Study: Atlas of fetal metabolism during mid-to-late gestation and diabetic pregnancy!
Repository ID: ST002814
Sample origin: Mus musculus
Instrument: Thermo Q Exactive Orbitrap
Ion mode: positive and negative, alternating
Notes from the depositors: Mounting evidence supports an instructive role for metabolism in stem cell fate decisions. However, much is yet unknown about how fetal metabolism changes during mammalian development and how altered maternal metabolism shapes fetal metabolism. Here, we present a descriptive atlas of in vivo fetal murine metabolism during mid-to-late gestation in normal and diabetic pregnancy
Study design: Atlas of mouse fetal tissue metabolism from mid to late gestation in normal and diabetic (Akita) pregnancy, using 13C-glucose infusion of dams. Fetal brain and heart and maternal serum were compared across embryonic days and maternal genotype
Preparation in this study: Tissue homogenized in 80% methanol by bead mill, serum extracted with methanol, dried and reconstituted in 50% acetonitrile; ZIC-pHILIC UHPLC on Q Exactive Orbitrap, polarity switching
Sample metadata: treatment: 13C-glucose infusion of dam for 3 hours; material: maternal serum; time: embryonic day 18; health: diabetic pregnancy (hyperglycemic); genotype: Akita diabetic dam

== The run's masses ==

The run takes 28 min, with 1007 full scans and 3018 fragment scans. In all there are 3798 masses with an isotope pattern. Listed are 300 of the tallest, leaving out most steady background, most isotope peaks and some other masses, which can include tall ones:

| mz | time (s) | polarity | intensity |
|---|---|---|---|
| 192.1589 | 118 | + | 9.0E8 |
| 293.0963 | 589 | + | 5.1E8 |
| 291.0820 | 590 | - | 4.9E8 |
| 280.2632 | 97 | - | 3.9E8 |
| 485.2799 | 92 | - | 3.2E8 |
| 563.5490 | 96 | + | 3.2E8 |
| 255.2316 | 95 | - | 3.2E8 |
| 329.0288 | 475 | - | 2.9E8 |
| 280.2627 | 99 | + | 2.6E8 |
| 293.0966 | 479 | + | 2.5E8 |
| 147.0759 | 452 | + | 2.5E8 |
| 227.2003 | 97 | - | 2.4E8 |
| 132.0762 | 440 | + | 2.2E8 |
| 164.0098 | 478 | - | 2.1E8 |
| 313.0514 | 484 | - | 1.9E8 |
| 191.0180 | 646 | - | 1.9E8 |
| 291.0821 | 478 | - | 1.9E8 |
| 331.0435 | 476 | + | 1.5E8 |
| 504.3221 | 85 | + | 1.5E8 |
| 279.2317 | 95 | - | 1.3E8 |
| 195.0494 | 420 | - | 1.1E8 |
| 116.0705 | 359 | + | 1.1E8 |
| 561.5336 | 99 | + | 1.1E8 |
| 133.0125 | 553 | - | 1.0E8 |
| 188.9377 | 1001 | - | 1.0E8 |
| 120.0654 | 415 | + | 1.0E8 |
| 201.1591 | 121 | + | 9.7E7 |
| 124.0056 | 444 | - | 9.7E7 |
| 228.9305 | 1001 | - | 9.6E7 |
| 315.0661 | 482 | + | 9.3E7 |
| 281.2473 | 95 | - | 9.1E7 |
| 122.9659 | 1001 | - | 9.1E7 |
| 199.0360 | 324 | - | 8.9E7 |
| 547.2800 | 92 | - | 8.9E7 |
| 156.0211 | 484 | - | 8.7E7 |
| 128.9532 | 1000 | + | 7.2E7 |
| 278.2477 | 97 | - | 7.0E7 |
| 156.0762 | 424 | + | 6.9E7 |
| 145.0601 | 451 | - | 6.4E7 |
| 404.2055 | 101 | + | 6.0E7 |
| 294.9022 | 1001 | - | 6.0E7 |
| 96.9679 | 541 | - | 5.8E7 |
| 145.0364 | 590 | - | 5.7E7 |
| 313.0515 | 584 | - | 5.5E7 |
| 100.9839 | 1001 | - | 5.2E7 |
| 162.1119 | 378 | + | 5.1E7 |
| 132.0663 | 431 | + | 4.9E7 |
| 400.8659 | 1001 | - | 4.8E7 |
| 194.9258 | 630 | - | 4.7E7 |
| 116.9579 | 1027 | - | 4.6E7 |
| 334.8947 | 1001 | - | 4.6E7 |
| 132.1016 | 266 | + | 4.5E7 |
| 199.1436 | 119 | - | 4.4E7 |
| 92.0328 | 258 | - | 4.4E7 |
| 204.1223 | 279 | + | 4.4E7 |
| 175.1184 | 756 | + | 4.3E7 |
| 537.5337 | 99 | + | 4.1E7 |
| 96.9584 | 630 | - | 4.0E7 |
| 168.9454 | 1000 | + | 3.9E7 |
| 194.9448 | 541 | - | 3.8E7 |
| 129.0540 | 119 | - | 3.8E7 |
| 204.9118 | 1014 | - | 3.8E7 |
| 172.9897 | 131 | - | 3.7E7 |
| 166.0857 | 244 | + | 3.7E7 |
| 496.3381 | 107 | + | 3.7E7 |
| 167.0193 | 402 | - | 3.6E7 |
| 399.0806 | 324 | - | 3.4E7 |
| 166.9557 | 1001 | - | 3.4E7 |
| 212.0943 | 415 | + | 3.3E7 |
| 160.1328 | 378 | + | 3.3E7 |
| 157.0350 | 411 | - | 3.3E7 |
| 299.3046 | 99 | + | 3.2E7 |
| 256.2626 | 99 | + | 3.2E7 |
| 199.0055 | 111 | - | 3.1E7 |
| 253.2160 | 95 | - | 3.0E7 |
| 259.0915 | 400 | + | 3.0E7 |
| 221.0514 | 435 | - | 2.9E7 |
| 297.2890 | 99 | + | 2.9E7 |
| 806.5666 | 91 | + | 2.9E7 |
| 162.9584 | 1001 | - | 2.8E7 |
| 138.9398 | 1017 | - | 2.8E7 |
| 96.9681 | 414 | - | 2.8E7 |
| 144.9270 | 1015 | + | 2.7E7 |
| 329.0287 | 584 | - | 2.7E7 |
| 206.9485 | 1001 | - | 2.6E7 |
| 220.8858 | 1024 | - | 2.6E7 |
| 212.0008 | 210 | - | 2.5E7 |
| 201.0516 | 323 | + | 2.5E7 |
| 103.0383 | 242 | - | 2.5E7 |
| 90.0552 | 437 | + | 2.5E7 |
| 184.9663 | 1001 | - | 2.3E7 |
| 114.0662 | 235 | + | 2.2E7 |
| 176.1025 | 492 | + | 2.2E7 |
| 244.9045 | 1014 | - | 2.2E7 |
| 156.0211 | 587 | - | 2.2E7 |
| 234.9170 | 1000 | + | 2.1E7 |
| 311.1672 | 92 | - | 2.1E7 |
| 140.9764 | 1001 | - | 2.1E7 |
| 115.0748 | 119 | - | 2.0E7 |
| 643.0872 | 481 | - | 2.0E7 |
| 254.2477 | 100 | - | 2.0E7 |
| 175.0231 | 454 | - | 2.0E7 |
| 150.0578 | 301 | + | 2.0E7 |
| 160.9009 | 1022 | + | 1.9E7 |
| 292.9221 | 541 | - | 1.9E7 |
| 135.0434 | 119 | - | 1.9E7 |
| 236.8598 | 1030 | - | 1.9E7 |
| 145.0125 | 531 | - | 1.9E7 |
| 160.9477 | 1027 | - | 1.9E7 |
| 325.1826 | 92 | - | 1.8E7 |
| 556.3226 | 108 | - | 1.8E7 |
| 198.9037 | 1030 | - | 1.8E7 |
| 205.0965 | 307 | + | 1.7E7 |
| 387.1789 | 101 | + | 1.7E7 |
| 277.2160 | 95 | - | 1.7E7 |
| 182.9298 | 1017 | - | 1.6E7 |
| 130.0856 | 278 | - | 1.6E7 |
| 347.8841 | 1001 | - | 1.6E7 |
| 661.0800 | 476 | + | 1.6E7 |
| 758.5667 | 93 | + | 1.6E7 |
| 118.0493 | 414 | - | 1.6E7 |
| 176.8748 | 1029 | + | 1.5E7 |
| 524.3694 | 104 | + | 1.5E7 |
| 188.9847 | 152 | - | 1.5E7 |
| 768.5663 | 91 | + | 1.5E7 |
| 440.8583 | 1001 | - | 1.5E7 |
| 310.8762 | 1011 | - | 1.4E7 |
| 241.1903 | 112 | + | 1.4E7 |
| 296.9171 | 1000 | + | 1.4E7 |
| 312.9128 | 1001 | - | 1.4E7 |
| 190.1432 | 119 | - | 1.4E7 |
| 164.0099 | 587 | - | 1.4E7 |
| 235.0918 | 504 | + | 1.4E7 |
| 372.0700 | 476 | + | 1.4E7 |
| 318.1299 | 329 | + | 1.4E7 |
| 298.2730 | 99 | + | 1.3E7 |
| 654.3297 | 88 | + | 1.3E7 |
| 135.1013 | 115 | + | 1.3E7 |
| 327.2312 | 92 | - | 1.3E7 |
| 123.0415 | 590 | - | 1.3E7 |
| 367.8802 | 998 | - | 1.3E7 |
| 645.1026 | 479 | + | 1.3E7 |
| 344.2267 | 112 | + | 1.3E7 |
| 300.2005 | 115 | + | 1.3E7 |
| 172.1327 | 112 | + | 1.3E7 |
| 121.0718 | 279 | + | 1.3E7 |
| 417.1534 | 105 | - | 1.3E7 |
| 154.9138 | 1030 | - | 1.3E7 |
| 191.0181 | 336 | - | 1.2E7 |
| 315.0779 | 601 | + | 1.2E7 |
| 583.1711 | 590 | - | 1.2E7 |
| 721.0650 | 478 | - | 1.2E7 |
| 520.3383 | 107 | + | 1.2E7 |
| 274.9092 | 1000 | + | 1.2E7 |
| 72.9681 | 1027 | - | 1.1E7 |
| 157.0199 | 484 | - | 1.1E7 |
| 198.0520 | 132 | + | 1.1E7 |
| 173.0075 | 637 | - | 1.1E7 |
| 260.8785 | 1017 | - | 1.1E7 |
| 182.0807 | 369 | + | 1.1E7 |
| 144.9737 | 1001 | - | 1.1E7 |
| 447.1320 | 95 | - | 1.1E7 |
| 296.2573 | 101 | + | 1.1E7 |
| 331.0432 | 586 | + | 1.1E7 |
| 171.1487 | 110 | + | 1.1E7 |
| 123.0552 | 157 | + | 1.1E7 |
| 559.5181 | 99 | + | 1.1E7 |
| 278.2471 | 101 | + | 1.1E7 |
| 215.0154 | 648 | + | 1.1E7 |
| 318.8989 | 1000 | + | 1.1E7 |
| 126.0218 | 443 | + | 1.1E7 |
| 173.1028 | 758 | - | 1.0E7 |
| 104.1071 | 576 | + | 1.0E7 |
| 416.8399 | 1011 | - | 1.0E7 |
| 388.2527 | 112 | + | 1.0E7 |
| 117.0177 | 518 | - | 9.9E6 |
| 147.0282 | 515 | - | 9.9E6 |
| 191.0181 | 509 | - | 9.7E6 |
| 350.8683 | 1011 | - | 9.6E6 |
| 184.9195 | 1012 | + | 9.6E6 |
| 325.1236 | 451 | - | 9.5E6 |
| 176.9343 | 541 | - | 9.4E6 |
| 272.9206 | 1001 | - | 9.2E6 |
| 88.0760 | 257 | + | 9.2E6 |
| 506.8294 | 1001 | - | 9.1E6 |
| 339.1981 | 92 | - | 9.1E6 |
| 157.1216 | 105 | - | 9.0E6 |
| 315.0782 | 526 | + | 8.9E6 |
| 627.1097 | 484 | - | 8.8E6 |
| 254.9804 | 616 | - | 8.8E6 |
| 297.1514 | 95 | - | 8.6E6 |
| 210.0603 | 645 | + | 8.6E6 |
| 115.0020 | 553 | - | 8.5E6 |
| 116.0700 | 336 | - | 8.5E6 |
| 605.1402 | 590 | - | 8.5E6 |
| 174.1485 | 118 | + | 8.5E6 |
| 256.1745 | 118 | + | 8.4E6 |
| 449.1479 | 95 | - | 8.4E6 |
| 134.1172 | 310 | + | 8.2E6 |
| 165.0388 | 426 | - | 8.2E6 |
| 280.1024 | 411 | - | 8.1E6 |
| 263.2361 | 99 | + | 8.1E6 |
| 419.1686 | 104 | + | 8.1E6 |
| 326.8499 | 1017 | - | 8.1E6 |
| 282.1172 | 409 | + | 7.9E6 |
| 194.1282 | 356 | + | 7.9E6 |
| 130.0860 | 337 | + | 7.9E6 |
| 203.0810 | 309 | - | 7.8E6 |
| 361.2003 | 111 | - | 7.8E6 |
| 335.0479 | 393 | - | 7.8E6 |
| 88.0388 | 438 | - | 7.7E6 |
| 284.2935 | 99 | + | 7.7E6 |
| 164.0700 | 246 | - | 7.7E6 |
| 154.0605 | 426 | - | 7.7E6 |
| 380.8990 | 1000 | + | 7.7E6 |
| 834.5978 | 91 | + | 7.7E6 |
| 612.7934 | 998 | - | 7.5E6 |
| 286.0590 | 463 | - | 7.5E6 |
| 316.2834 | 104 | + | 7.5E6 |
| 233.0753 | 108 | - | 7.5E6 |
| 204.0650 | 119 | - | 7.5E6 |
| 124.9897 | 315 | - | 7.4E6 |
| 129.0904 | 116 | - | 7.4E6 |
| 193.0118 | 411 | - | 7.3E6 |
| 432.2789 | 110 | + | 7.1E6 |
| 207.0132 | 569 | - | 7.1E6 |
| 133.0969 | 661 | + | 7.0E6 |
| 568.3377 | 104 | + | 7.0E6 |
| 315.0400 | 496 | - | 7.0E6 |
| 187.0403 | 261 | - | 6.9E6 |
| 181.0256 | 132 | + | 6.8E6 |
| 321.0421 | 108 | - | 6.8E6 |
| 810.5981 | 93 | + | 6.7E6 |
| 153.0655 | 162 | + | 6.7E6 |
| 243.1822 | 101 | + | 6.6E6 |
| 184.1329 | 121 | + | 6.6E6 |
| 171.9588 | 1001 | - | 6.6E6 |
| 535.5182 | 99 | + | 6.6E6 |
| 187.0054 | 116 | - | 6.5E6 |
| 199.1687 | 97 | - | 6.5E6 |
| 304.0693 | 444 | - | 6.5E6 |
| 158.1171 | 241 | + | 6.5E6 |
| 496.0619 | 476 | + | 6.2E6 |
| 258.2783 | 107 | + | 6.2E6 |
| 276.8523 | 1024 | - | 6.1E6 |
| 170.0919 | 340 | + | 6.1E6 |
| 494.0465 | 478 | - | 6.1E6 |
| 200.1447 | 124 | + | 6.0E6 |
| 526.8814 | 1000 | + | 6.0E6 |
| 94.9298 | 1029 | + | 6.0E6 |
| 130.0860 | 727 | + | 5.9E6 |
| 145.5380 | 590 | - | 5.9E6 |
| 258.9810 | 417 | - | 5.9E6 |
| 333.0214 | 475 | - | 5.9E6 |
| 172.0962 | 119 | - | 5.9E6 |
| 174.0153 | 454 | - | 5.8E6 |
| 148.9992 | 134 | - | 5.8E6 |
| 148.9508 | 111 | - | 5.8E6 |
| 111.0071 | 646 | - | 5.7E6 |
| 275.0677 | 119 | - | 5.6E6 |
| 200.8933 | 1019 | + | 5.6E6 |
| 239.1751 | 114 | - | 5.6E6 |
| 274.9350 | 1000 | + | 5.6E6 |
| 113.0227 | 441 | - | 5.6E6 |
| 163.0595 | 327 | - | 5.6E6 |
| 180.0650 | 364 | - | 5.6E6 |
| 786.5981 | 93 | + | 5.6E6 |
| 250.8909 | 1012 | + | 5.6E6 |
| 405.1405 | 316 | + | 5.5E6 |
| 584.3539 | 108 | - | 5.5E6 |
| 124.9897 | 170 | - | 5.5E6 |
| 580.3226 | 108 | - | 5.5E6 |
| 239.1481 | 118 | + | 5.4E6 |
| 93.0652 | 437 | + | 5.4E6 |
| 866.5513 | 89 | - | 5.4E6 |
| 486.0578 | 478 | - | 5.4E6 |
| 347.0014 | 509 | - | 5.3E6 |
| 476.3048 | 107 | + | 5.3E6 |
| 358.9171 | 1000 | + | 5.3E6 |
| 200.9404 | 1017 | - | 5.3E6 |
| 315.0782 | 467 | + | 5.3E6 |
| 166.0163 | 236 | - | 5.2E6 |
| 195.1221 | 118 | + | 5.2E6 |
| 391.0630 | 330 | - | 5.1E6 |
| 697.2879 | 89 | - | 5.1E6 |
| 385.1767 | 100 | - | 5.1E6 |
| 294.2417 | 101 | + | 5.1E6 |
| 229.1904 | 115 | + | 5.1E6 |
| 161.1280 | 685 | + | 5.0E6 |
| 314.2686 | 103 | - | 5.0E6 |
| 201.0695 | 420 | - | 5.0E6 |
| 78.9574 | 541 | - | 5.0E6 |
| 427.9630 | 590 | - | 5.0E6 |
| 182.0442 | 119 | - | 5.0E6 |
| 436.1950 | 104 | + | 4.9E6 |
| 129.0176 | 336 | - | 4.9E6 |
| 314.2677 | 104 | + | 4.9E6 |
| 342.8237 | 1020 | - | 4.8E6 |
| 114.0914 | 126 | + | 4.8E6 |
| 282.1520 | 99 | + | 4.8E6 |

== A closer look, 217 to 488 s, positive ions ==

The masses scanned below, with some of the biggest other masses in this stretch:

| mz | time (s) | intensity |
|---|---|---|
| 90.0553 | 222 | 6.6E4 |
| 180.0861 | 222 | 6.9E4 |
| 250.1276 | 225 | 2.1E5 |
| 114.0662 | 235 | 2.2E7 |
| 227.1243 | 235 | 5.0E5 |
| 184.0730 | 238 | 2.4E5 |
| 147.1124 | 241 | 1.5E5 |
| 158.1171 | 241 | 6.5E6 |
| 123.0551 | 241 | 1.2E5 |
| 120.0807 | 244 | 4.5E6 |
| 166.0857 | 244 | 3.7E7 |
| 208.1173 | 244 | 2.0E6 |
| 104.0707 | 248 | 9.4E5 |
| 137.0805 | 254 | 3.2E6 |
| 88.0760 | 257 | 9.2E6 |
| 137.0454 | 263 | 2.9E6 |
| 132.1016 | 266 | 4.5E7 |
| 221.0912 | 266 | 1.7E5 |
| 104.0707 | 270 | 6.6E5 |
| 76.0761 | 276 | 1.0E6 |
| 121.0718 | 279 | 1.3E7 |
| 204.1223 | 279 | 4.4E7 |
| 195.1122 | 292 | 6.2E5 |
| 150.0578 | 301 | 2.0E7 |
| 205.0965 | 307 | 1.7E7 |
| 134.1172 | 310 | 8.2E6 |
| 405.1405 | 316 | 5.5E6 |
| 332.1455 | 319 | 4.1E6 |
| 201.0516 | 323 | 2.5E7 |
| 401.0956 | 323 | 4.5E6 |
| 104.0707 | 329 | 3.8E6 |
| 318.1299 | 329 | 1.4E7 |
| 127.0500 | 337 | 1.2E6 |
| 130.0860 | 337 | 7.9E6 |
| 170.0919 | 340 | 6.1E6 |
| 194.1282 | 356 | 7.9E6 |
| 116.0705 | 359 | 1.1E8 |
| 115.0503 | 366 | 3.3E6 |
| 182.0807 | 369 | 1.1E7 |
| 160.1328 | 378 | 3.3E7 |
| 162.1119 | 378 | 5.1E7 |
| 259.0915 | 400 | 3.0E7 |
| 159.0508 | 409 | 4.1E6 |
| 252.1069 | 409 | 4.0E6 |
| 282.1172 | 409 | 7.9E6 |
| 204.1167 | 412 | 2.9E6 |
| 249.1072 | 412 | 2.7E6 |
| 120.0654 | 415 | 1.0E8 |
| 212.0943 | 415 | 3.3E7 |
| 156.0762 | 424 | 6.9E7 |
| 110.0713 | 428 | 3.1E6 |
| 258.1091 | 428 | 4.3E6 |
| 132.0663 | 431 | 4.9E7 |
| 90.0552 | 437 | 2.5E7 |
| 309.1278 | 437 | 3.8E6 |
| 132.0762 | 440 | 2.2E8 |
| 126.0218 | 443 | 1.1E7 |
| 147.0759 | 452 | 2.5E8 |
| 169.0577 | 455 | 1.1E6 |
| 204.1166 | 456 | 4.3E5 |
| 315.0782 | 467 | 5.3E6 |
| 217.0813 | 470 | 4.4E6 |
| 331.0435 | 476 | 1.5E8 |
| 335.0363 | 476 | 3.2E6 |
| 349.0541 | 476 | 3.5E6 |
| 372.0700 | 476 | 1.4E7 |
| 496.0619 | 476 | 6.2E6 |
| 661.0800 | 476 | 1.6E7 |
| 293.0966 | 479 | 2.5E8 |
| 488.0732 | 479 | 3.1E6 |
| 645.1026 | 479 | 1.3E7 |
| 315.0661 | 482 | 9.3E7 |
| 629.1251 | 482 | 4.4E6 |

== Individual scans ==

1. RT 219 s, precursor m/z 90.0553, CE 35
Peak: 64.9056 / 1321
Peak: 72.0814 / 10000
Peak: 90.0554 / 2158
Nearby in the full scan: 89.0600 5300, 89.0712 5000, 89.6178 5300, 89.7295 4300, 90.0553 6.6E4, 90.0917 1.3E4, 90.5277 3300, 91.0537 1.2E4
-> The ion is C3H8NO2+. A better scan would help confirm this. Some main peaks are unassigned, so the spectrum may be mixed.

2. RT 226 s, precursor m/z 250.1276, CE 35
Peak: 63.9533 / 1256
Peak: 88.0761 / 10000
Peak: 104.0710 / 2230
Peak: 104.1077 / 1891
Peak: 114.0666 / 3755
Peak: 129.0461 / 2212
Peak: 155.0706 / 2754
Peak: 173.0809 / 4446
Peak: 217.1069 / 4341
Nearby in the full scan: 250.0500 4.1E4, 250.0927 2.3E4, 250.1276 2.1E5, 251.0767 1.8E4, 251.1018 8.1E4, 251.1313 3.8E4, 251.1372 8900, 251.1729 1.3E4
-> Ion C10H20NO6+, likely [M+H]+ of C10H19NO6; structure open. A better scan would help confirm this.
Possible structures for C10H19NO6 [M+H]+ (probability):
2-(hydroxymethyl)-6-morpholin-4-yloxane-3,4,5-triol, OCC1OC(N2CCOCC2)C(O)C(O)C1O (7%)
N-[3,4,5-trihydroxy-6-(hydroxymethyl)oxan-2-yl]butanamide, CCCC(=O)NC1OC(CO)C(O)C(O)C1O (3%)
something else (90%)
Peak assignments:
88.0761: C4H10NO+ (loss of C6H10O5)
104.0710: C4H10NO2+ (loss of C6H10O4)
104.1077: C5H14NO+ (loss of C5H6O5)
155.0706: C8H11O3+
173.0809: C8H13O4+ (loss of C2H7NO2)

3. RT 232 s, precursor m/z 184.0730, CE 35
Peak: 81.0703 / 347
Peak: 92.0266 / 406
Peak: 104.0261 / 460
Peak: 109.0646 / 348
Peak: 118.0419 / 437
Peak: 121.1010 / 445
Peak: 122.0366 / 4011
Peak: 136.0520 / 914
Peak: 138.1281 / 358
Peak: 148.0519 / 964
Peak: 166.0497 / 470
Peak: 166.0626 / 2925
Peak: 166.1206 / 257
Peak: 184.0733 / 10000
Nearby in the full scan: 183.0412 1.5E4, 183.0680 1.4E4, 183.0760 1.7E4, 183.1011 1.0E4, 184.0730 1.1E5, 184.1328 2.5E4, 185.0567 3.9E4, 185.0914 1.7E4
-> Losses from the precursor: H2O to 166.0626, 2 H2O to 148.0519. Formula candidates: C5H15NO4P+ 0.71; C6H15ClNO3+ 0.12. If right, neutral C5H14NO4P, [M+H]+.

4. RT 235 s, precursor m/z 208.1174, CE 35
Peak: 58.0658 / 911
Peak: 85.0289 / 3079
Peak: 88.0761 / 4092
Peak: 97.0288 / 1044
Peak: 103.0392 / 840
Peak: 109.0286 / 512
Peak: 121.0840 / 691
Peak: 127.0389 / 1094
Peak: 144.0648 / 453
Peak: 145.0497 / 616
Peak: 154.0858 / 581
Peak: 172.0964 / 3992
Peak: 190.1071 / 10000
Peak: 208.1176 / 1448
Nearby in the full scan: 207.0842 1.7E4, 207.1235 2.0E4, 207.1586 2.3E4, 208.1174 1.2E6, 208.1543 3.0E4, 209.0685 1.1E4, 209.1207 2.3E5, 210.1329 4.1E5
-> Ion C8H18NO5+, likely [M+H]+ of C8H17NO5; structure open. Class: Organooxygen compounds.
Possible structures for C8H17NO5 [M+H]+ (probability):
2-(ethylamino)-6-(hydroxymethyl)oxane-3,4,5-triol, CCNC1OC(CO)C(O)C(O)C1O (15%)
3-(ethylamino)-6-(hydroxymethyl)oxane-2,4,5-triol, CCNC1C(O)OC(CO)C(O)C1O (9%)
2-(ethylamino)-3,4,5,6-tetrahydroxyhexanal, CCNC(C=O)C(O)C(O)C(O)CO (5%)
something else (71%)
Peak assignments:
58.0658: C3H8N+ (loss of C5H10O5)
85.0289: C4H5O2+
88.0761: C4H10NO+ (loss of C4H8O4)
97.0288: C5H5O2+
103.0392: C4H7O3+ (loss of C4H11NO2)
109.0286: C6H5O2+
127.0389: C6H7O3+
144.0648: C6H10NO3+
145.0497: C6H9O4+
154.0858: C8H12NO2+ (loss of 3 H2O)
172.0964: C8H14NO3+ (loss of 2 H2O)
190.1071: C8H16NO4+ (loss of H2O)
208.1176: precursor

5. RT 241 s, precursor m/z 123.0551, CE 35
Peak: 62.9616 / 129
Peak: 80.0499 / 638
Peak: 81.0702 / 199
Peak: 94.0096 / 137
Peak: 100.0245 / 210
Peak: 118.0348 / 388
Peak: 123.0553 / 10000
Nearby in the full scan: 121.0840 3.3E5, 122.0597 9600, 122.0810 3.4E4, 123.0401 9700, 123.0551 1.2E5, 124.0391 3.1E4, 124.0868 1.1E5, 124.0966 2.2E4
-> The ion is C6H7N2O+. A better scan would help confirm this.

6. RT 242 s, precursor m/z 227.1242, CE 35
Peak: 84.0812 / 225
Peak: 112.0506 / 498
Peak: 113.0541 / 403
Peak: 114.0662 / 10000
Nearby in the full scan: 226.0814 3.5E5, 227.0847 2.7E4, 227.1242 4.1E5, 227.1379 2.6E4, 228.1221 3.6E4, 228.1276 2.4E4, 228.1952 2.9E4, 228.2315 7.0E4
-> The ion is C8H15N6O2+.
Peak assignments:
112.0506: C4H6N3O+ (loss of C4H9N3O)
114.0662: C4H8N3O+ (loss of C4H7N3O)

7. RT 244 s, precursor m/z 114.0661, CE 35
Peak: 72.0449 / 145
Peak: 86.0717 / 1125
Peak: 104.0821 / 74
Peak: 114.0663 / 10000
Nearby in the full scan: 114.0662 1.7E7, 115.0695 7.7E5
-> [M+H]+ of C4H7N3O; probably Creatinine, CN1CC(=O)NC1=N or a near isomer.
Possible structures (probability):
Creatinine, CN1CC(=O)NC1=N as [M+H]+ (36%)
Creatine, CN(CC(=O)O)C(=N)N as [M+H-H2O]+ (5%)
something else (59%)
Peak assignments:
72.0449: C3H6NO+ (loss of CH2N2)
86.0717: C3H8N3+ (loss of CO)
114.0663: precursor

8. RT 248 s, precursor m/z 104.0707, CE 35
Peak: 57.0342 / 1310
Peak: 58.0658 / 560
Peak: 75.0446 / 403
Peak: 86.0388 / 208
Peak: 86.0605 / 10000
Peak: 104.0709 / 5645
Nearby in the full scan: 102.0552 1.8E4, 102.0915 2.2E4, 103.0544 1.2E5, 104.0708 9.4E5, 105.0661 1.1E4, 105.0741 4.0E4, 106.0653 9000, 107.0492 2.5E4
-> [M+H]+ of C4H9NO2; a weak lead is 3-aminoisobutanoic acid, CC(CN)C(=O)O or something close to it.
Possible structures for C4H9NO2 [M+H]+ (probability):
3-aminoisobutanoic acid, CC(CN)C(=O)O (40%)
something else (60%)
Peak assignments:
57.0342: C3H5O+ (loss of CH5NO)
58.0658: C3H8N+ (loss of CH2O2)
75.0446: C3H7O2+ (loss of CH3N)
86.0605: C4H8NO+ (loss of H2O)
104.0709: precursor

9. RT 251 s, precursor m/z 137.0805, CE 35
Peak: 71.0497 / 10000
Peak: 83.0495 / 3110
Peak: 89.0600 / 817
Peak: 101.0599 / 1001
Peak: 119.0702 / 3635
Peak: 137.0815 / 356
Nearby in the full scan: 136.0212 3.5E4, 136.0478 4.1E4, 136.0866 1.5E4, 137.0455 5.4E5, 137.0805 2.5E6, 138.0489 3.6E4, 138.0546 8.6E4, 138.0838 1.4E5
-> [M+H]+ of C5H12O4, probably Pentaerythritol, OCC(CO)(CO)CO.
Possible structures for C5H12O4 [M+H]+ (probability):
Pentaerythritol, OCC(CO)(CO)CO (73%)
2-Methylerythritol, CC(O)(CO)C(O)CO (4%)
something else (23%)
Peak assignments:
71.0497: C4H7O+
83.0495: C5H7O+ (loss of 3 H2O)
89.0600: C4H9O2+ (loss of CH4O2)
101.0599: C5H9O2+ (loss of 2 H2O)
119.0702: C5H11O3+ (loss of H2O)
137.0815: precursor

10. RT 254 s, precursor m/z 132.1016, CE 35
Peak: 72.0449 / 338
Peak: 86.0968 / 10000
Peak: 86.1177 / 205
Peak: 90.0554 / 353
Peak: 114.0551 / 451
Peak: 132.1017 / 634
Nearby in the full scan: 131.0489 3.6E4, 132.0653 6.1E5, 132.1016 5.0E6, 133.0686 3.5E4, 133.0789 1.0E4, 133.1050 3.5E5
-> Ion C6H14NO2+, likely [M+H]+ of C6H13NO2; structure open.
Possible structures for C6H13NO2 [M+H]+ (probability):
Isoleucine, CCC(C)C(N)C(=O)O (27%)
Leucine, CC(C)CC(N)C(=O)O (5%)
3-aminopentan-3-yl formate, CCC(N)(CC)OC=O (4%)
something else (64%)
Peak assignments:
86.0968: C5H12N+ (loss of CH2O2)
132.1017: precursor

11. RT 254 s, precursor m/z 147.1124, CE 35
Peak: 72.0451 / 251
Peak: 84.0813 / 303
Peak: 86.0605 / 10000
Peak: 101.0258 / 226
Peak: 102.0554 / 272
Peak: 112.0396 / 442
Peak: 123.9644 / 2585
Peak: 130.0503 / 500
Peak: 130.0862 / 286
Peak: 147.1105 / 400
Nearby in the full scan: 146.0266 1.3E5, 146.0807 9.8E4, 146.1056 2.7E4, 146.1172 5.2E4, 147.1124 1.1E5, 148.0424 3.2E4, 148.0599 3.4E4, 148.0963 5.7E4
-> The ion is C6H15N2O2+.
Peak assignments:
86.0605: C4H8NO+ (loss of C2H7NO)

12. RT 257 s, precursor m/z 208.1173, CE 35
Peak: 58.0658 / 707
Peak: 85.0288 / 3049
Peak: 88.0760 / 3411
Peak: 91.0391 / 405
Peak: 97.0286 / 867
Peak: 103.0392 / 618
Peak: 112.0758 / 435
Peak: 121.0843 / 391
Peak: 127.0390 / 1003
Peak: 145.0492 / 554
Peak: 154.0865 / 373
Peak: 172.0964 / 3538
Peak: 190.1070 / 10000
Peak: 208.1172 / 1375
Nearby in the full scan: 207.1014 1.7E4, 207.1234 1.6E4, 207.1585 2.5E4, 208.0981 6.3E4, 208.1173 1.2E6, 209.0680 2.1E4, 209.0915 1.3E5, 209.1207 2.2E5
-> Ion C8H18NO5+, likely [M+H]+ of C8H17NO5; structure open. Class: Organooxygen compounds.
Possible structures for C8H17NO5 [M+H]+ (probability):
2-(ethylamino)-6-(hydroxymethyl)oxane-3,4,5-triol, CCNC1OC(CO)C(O)C(O)C1O (15%)
3-(ethylamino)-6-(hydroxymethyl)oxane-2,4,5-triol, CCNC1C(O)OC(CO)C(O)C1O (9%)
2-(ethylamino)-3,4,5,6-tetrahydroxyhexanal, CCNC(C=O)C(O)C(O)C(O)CO (5%)
something else (71%)
Peak assignments:
58.0658: C3H8N+ (loss of C5H10O5)
85.0288: C4H5O2+
88.0760: C4H10NO+ (loss of C4H8O4)
91.0391: C3H7O3+ (loss of C5H11NO2)
97.0286: C5H5O2+
103.0392: C4H7O3+ (loss of C4H11NO2)
112.0758: C6H10NO+
127.0390: C6H7O3+
145.0492: C6H9O4+
172.0964: C8H14NO3+ (loss of 2 H2O)
190.1070: C8H16NO4+ (loss of H2O)
208.1172: precursor

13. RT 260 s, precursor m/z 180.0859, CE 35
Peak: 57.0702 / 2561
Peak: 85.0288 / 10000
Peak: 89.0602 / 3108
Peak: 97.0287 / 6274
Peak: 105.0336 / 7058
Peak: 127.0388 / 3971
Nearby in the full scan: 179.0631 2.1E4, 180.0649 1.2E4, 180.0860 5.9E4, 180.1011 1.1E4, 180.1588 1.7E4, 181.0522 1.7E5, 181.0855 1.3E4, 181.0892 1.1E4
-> Ion formula probably C6H14NO5+.
Peak assignments:
57.0702: C4H9+ (loss of C2H5NO5)
85.0288: C4H5O2+
89.0602: C4H9O2+ (loss of C2H5NO3)
97.0287: C5H5O2+
127.0388: C6H7O3+ (loss of 2 H2O + NH3)

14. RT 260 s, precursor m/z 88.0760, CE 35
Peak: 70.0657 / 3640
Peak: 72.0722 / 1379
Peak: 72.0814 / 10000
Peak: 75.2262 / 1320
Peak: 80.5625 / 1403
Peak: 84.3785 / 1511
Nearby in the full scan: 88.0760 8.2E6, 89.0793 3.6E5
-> Ion formula probably C4H10NO+.

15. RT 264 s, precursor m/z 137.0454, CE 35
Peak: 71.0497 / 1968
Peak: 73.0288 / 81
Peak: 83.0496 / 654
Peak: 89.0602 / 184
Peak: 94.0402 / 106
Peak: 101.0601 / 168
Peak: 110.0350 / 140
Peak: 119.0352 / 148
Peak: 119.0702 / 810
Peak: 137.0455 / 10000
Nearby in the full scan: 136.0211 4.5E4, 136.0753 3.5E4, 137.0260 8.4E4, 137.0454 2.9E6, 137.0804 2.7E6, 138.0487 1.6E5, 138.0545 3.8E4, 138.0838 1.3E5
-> The ion is C5H5N4O+. The spectrum may be mixed.

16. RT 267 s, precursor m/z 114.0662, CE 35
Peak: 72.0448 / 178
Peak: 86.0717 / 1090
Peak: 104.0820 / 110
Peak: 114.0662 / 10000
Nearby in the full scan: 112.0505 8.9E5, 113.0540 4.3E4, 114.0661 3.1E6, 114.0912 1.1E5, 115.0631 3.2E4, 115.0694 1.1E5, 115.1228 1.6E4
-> [M+H]+ of C4H7N3O, probably Creatinine, CN1CC(=O)NC1=N.
Possible structures (probability):
Creatinine, CN1CC(=O)NC1=N as [M+H]+ (71%)
Creatine, CN(CC(=O)O)C(=N)N as [M+H-H2O]+ (5%)
something else (24%)
Peak assignments:
72.0448: C3H6NO+ (loss of CH2N2)
86.0717: C3H8N3+ (loss of CO)
114.0662: precursor

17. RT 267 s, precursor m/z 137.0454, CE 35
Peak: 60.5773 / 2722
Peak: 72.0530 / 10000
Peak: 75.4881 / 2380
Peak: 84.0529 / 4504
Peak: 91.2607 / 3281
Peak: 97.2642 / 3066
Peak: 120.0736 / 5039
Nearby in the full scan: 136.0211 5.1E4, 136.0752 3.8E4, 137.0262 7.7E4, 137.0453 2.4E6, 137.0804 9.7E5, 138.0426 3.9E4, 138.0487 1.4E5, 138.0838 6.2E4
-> The ion is C5H5N4O+. A better scan would help confirm this. Some main peaks are unassigned, so the spectrum may be mixed.

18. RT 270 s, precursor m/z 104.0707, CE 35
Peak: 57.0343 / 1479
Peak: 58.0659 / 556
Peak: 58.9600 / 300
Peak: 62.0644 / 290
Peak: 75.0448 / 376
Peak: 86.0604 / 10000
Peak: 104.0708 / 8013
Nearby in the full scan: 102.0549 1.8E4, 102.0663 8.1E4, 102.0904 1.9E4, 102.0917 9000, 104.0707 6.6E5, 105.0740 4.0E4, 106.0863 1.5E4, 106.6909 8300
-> [M+H]+ of C4H9NO2; a weak lead is 3-aminoisobutanoic acid, CC(CN)C(=O)O or something close to it.
Possible structures for C4H9NO2 [M+H]+ (probability):
3-aminoisobutanoic acid, CC(CN)C(=O)O (40%)
something else (60%)
Peak assignments:
57.0343: C3H5O+ (loss of CH5NO)
58.0659: C3H8N+ (loss of CH2O2)
86.0604: C4H8NO+ (loss of H2O)
104.0708: precursor

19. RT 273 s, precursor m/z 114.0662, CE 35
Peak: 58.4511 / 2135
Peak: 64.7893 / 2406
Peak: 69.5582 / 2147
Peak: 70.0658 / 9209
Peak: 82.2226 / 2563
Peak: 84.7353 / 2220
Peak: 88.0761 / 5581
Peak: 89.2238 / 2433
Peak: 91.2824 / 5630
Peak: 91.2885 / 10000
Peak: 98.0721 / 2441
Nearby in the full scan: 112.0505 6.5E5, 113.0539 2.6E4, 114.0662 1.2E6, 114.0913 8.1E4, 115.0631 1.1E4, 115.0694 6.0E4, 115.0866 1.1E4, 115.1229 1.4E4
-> Ion formula probably C4H8N3O+. A better scan would help confirm this. Some main peaks are unassigned, so the spectrum may be mixed.

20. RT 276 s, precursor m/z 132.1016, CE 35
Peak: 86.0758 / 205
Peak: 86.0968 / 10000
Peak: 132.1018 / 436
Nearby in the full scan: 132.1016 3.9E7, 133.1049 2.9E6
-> Ion C6H14NO2+, likely [M+H]+ of C6H13NO2; structure open.
Possible structures for C6H13NO2 [M+H]+ (probability):
Leucine, CC(C)CC(N)C(=O)O (32%)
Norleucine, CCCCC(N)C(=O)O (15%)
Isoleucine, CCC(C)C(N)C(=O)O (4%)
something else (49%)
Peak assignments:
86.0968: C5H12N+ (loss of CH2O2)
132.1018: precursor

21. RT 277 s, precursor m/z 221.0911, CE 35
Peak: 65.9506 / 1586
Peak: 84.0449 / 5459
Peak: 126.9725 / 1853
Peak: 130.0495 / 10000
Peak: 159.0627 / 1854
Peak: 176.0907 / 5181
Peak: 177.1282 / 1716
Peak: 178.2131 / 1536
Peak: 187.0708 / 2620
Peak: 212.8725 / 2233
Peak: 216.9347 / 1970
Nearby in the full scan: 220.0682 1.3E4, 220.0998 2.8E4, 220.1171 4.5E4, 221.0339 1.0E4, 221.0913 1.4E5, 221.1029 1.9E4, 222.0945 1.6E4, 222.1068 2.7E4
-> Ion formula probably C11H13N2O3+. A better scan would help confirm this. Some main peaks are unassigned, so the spectrum may be mixed.

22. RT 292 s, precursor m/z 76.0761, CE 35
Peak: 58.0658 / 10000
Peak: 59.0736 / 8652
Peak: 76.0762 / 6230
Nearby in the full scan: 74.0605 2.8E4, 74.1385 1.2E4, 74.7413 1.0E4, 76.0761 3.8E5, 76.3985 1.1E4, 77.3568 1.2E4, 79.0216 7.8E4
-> [M+H]+ of C3H9NO, probably Trimethylamine N-oxide, C[N+](C)(C)[O-]. Class: Organonitrogen compounds.
Possible structures for C3H9NO [M+H]+ (probability):
Trimethylamine N-oxide, C[N+](C)(C)[O-] (90%)
something else (10%)
Peak assignments:
58.0658: C3H8N+ (loss of H2O)
76.0762: precursor

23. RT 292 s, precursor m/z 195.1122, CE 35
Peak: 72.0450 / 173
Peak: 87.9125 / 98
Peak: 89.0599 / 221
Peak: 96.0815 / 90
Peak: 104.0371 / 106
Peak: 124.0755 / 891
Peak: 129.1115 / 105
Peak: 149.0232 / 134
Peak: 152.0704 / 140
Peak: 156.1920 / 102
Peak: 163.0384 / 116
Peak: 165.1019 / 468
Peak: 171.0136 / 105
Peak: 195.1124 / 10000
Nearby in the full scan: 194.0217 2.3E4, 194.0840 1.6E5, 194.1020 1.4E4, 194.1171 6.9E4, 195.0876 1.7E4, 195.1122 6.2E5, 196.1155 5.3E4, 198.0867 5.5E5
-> Ion formula probably C10H15N2O2+.
Peak assignments:
72.0450: C3H6NO+ (loss of C7H9NO)
96.0815: C6H10N+ (loss of C4H5NO2)
124.0755: C7H10NO+ (loss of C3H5NO)
152.0704: C8H10NO2+ (loss of C2H5N)
165.1019: C9H13N2O+ (loss of CH2O)
195.1124: precursor

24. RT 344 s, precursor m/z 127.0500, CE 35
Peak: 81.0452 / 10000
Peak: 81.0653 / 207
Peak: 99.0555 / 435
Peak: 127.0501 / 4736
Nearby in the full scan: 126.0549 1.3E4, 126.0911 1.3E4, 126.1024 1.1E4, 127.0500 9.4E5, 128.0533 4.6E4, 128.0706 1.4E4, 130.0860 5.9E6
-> Ion C5H7N2O2+, likely [M+H]+ of C5H6N2O2; structure open.
Possible structures for C5H6N2O2 [M+H]+ (probability):
4-imidazoleacetic acid, O=C(O)Cc1cnc[nH]1 (11%)
1-Imidazoleacetic acid, O=C(O)Cn1ccnc1 (10%)
something else (79%)
Peak assignments:
81.0452: C4H5N2+ (loss of CH2O2)
99.0555: C4H7N2O+ (loss of CO)
127.0501: precursor

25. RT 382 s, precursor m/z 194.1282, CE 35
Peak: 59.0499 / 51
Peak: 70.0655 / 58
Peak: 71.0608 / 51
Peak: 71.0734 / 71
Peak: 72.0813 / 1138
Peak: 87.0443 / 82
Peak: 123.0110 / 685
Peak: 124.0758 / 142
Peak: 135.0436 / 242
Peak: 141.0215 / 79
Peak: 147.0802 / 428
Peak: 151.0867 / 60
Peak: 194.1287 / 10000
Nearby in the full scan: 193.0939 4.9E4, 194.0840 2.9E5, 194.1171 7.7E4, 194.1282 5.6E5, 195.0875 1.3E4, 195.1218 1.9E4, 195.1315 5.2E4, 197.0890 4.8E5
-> Small ions: 72.0813 C4H10N+, 70.0655 C4H8N+.

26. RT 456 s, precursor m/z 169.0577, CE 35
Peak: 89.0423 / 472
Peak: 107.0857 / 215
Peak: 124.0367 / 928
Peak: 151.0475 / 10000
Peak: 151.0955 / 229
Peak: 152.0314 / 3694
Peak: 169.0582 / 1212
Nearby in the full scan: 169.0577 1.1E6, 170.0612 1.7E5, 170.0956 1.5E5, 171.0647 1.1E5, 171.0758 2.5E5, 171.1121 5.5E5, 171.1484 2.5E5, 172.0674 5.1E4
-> Best structure, with high confidence: Glutamine, NC(=O)CCC(N)C(=O)O (C5H10N2O3, [M+Na]+). Class: Carboxylic acids and derivatives.
Possible structures for C5H10N2O3 [M+Na]+ (probability):
Glutamine, NC(=O)CCC(N)C(=O)O (94%)
something else (6%)
Peak assignments:
124.0367: C4H7NNaO2+ (loss of CH3NO)
151.0475: C5H8N2NaO2+ (loss of H2O)
152.0314: C5H7NNaO3+ (loss of NH3)
169.0582: precursor

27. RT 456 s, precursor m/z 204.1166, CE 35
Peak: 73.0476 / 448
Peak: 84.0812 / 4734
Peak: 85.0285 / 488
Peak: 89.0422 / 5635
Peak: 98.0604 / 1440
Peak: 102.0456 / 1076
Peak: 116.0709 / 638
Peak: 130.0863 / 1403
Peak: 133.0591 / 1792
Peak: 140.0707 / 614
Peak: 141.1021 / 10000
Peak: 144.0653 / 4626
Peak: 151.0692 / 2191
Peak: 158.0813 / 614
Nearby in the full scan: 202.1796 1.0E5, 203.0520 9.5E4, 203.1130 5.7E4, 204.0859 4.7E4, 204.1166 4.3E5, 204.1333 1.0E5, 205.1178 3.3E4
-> Small ions: 84.0812 C5H10N+. Possible markers: 84.0812 (lysine or pipecolate immonium).

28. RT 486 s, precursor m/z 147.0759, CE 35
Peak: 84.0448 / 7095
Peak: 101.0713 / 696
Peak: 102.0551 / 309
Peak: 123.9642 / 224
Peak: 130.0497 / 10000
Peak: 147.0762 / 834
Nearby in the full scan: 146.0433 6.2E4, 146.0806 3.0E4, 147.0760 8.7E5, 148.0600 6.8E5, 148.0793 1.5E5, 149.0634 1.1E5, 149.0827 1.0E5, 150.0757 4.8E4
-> This mass peaks at the same time as that of scan 26, and the two masses fit one molecule, C5H10N2O3, as [M+Na]+ there and [M+H]+ here. Glutamine, C5H10N2O3, [M+H]+, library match (level 2). SMILES NC(=O)CCC(N)C(=O)O. Belongs to Carboxylic acids and derivatives.
Peak assignments:
84.0448: C4H6NO+ (loss of CH5NO2)
101.0713: C4H9N2O+ (loss of CH2O2)
102.0551: C4H8NO2+ (loss of CH3NO)
130.0497: C5H8NO3+ (loss of NH3)
147.0762: precursor

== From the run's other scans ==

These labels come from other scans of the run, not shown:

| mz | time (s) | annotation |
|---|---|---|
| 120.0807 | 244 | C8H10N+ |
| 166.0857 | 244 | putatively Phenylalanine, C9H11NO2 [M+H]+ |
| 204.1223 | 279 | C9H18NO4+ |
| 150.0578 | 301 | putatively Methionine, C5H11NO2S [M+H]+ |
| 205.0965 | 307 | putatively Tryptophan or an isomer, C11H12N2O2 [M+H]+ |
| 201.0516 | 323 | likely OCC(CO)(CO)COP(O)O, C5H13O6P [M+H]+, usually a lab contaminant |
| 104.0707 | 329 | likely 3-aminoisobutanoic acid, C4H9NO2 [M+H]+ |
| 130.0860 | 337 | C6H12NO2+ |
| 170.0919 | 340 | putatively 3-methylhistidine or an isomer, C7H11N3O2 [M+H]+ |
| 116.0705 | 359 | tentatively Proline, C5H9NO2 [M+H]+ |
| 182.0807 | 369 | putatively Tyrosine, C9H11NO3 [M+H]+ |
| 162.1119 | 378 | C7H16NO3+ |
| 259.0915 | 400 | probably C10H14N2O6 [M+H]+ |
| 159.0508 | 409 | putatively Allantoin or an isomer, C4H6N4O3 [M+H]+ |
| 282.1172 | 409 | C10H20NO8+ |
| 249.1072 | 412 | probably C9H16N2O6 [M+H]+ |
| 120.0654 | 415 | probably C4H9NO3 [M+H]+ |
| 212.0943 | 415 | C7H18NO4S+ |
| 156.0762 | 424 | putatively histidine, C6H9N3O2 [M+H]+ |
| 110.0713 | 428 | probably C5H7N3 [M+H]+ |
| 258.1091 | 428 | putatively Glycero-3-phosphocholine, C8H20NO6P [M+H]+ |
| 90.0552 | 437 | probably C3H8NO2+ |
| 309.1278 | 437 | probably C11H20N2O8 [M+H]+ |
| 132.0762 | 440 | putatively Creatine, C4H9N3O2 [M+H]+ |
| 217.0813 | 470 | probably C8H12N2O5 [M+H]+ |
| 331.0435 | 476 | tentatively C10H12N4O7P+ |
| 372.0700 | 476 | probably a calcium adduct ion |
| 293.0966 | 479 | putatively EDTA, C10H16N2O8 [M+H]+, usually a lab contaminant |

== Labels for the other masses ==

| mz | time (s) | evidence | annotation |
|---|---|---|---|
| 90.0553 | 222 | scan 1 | probably C3H8NO2+ (the spectrum may be mixed) |
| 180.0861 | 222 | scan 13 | tentatively C6H14NO5+ |
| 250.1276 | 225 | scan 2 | probably C10H19NO6 [M+H]+ |
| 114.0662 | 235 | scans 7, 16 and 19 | likely Creatinine or an isomer, C4H7N3O [M+H]+ |
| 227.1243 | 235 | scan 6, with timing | probably [2M+H]+ of the molecule that gives 114.0662 (likely Creatinine or an isomer) |
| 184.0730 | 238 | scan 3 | unknown |
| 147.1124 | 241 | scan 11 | C6H15N2O2+ |
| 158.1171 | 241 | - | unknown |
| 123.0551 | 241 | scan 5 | probably C6H7N2O+ |
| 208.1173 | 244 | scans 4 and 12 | probably C8H17NO5 [M+H]+ |
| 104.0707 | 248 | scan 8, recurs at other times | tentatively 3-aminoisobutanoic acid or an isomer, C4H9NO2 [M+H]+ (perhaps background, or a peak's tail) |
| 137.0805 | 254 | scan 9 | likely Pentaerythritol, C5H12O4 [M+H]+ |
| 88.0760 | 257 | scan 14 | tentatively C4H10NO+ |
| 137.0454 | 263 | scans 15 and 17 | probably C5H5N4O+ (the spectrum may be mixed) |
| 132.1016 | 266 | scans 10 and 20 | probably C6H13NO2 [M+H]+ |
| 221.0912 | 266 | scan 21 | tentatively C11H13N2O3+ (the spectrum may be mixed) |
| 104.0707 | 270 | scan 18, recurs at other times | tentatively 3-aminoisobutanoic acid or an isomer, C4H9NO2 [M+H]+ (perhaps background, or a peak's tail) |
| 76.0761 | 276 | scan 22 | likely Trimethylamine N-oxide, C3H9NO [M+H]+ |
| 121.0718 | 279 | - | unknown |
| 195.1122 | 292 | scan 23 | tentatively C10H15N2O2+ |
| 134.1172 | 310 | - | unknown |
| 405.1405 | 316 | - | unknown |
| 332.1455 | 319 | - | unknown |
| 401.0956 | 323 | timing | probably [2M+H]+ of the molecule that gives 201.0516 (likely OCC(CO)(CO)COP(O)O), usually a lab contaminant |
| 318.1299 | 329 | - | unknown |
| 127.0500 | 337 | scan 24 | probably C5H6N2O2 [M+H]+ |
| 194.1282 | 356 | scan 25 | unknown |
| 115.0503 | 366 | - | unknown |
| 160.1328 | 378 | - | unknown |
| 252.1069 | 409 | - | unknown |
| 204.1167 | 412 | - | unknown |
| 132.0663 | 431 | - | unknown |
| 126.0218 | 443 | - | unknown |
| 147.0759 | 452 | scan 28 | putatively Glutamine, C5H10N2O3 [M+H]+ |
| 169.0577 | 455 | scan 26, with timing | probably [M+Na]+ of the molecule that gives 147.0759 (putatively Glutamine) |
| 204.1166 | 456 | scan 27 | unknown |
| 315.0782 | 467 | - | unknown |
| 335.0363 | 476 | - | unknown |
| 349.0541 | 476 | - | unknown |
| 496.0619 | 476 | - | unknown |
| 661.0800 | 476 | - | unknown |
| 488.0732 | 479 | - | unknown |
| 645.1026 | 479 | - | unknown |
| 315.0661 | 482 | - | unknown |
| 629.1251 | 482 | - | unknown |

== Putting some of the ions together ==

- At 235 s, 2 masses probably come from one molecule, likely Creatinine or an isomer (C4H7N3O): 114.0662 [M+H]+ and 227.1243 [2M+H]+.
- At 323 s, 2 masses probably come from one molecule, likely OCC(CO)(CO)COP(O)O (C5H13O6P), usually a lab contaminant: 201.0516 [M+H]+ and 401.0956 [2M+H]+.
- At 452 s, 2 masses probably come from one molecule, putatively Glutamine (C5H10N2O3): 147.0759 [M+H]+ and 169.0577 [M+Na]+.